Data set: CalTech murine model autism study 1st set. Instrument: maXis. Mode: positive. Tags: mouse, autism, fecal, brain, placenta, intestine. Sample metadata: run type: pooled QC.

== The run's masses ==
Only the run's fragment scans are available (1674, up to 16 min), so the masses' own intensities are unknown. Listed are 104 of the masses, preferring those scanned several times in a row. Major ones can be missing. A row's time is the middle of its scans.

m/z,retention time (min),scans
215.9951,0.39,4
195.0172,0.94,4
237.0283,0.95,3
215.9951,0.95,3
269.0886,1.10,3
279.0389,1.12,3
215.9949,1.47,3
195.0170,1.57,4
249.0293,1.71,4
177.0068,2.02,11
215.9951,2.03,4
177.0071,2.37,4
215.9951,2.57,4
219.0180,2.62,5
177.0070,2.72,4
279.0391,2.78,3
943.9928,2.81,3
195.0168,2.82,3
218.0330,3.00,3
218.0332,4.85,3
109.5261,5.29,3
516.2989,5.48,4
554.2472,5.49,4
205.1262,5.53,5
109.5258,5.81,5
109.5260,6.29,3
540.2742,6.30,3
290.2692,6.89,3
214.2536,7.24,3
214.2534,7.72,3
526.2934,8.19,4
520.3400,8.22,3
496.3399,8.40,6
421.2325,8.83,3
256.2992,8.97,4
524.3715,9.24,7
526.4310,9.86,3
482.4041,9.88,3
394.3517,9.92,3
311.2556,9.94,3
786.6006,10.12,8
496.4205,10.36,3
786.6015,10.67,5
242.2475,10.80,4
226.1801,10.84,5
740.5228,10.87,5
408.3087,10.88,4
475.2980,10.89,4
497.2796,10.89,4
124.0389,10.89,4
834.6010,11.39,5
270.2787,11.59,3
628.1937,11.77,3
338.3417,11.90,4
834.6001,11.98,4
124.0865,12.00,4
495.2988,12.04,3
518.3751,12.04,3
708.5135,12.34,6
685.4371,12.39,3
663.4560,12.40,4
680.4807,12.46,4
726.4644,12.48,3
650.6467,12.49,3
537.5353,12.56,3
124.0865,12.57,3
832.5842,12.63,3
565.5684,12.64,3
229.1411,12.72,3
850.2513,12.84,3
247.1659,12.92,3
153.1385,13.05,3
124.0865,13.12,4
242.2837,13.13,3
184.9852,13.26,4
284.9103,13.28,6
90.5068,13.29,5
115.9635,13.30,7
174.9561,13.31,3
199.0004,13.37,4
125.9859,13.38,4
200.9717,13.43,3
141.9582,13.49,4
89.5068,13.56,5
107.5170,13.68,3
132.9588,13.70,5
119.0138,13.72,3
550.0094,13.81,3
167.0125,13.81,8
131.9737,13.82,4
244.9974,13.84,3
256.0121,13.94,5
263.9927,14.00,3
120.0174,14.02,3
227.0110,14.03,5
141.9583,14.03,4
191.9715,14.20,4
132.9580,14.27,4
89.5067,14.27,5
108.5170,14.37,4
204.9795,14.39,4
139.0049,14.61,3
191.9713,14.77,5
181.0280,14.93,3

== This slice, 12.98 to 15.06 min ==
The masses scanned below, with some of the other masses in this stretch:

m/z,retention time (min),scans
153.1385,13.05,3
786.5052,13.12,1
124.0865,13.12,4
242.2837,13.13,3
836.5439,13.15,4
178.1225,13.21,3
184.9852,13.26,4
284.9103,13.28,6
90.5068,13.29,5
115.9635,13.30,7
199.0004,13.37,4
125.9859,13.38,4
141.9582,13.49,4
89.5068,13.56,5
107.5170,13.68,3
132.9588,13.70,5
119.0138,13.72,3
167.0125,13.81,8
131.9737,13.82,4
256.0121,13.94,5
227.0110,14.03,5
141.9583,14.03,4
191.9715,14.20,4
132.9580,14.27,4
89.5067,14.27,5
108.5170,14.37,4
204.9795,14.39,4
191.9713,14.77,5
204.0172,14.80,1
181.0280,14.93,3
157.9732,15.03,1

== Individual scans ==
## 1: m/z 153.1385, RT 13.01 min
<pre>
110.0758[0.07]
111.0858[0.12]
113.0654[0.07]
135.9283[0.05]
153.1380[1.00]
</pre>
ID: Tentative composition C9H17N2+.

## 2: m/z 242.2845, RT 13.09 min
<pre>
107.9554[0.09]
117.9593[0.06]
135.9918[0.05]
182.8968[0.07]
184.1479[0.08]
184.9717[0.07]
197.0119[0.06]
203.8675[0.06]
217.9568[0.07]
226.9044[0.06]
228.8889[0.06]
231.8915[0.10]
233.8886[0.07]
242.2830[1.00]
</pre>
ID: Tentative composition C16H36N+.

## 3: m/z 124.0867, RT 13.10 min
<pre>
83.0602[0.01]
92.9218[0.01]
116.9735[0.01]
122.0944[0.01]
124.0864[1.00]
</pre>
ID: Tentative composition C6H10N3+.

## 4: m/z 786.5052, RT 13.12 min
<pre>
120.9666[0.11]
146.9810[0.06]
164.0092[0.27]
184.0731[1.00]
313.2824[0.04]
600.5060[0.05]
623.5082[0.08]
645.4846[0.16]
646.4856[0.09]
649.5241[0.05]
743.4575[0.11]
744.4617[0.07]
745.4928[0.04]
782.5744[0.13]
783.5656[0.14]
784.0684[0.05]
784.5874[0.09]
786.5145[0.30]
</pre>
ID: Composition C43H74NNaO8P+; not identified further. Confidence 0.97. Likely class: Glycerophospholipids. This ion alone may not settle the call.
Peaks:
743.4575 C41H69NaO8P+ (C2H5N lost)
146.9810 C2H5NaO4P+

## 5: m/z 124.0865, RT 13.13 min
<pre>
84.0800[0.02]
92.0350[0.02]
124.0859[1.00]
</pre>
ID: Composition C6H10N3+; not identified further. A better scan would help confirm this.

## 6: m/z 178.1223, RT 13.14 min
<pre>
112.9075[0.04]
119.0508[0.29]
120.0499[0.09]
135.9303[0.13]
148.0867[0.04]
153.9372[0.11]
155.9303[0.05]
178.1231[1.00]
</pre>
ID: Composition C11H16NO+; not identified further. A better scan would help confirm this.

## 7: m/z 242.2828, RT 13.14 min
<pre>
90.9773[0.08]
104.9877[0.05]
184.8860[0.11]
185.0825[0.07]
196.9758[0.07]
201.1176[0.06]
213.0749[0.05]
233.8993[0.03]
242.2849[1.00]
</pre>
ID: Tentative composition C16H36N+. A better scan would help confirm this.

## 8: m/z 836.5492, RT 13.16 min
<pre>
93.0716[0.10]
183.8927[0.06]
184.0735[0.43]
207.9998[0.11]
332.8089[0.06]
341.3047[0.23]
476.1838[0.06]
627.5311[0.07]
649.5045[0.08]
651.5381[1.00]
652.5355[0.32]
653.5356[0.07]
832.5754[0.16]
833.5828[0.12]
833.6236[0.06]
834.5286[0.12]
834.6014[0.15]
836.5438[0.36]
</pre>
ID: Tentative composition C46H79NO10P+. A better scan would help confirm this.

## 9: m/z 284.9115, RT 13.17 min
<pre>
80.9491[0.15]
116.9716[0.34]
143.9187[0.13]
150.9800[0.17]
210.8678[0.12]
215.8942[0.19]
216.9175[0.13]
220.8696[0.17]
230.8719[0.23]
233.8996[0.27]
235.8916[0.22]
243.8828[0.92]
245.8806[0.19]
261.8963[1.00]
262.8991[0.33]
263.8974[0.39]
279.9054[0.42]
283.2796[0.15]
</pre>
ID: Reads as inorganic or metal-containing ion. A better scan would help confirm this. Confidence 0.71.

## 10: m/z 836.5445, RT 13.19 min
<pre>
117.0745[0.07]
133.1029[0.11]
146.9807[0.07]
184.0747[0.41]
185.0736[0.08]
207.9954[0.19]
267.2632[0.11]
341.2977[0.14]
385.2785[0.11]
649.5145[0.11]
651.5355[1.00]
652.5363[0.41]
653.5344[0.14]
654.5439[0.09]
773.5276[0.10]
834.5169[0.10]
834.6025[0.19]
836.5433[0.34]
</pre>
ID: Composition C46H79NO10P+; not identified further.

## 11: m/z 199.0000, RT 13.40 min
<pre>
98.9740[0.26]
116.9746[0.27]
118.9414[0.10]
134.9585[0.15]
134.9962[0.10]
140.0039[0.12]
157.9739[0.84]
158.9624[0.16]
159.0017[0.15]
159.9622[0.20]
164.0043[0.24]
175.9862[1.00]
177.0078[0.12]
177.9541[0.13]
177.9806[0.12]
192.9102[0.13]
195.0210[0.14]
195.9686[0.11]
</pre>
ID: Reads as inorganic or metal-containing ion. A better scan would help confirm this. Confidence 0.76.

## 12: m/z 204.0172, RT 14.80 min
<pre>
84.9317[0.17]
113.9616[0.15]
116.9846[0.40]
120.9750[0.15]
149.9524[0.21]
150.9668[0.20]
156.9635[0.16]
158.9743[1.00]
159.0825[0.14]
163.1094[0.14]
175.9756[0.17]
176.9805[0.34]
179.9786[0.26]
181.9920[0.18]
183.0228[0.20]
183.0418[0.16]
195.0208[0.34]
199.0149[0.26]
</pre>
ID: Not annotated.

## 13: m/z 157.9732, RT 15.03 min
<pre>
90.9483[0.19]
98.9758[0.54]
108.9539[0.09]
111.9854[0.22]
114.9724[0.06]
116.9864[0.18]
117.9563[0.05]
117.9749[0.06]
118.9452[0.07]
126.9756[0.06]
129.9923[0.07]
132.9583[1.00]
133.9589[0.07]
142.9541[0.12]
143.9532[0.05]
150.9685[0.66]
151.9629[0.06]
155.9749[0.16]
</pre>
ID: Reads as inorganic or metal-containing ion. Confidence 0.80.

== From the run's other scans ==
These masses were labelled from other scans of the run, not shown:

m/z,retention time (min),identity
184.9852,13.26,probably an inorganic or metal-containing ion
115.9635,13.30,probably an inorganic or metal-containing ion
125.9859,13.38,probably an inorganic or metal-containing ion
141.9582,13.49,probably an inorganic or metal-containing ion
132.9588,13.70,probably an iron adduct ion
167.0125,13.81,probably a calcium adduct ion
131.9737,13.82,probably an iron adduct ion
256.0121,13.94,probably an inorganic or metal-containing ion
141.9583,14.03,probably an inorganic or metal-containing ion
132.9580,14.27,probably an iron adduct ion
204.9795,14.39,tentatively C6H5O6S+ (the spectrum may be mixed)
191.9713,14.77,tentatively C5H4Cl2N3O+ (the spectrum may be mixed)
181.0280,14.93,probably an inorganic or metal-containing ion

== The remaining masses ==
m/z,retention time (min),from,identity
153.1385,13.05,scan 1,tentatively C9H17N2+
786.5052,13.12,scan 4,probably C43H74NNaO8P+
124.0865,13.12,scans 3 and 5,tentatively C6H10N3+
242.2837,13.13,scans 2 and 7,tentatively C16H36N+
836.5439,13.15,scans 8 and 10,tentatively C46H79NO10P+
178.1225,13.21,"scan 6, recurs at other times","probably C11H16NO+ (perhaps background, or a peak's tail)"
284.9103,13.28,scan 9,probably an inorganic or metal-containing ion
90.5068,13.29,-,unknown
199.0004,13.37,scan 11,probably an inorganic or metal-containing ion
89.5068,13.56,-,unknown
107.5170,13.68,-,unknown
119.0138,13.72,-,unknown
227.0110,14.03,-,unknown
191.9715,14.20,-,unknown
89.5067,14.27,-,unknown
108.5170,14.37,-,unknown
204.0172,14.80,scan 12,unknown
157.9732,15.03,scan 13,probably an inorganic or metal-containing ion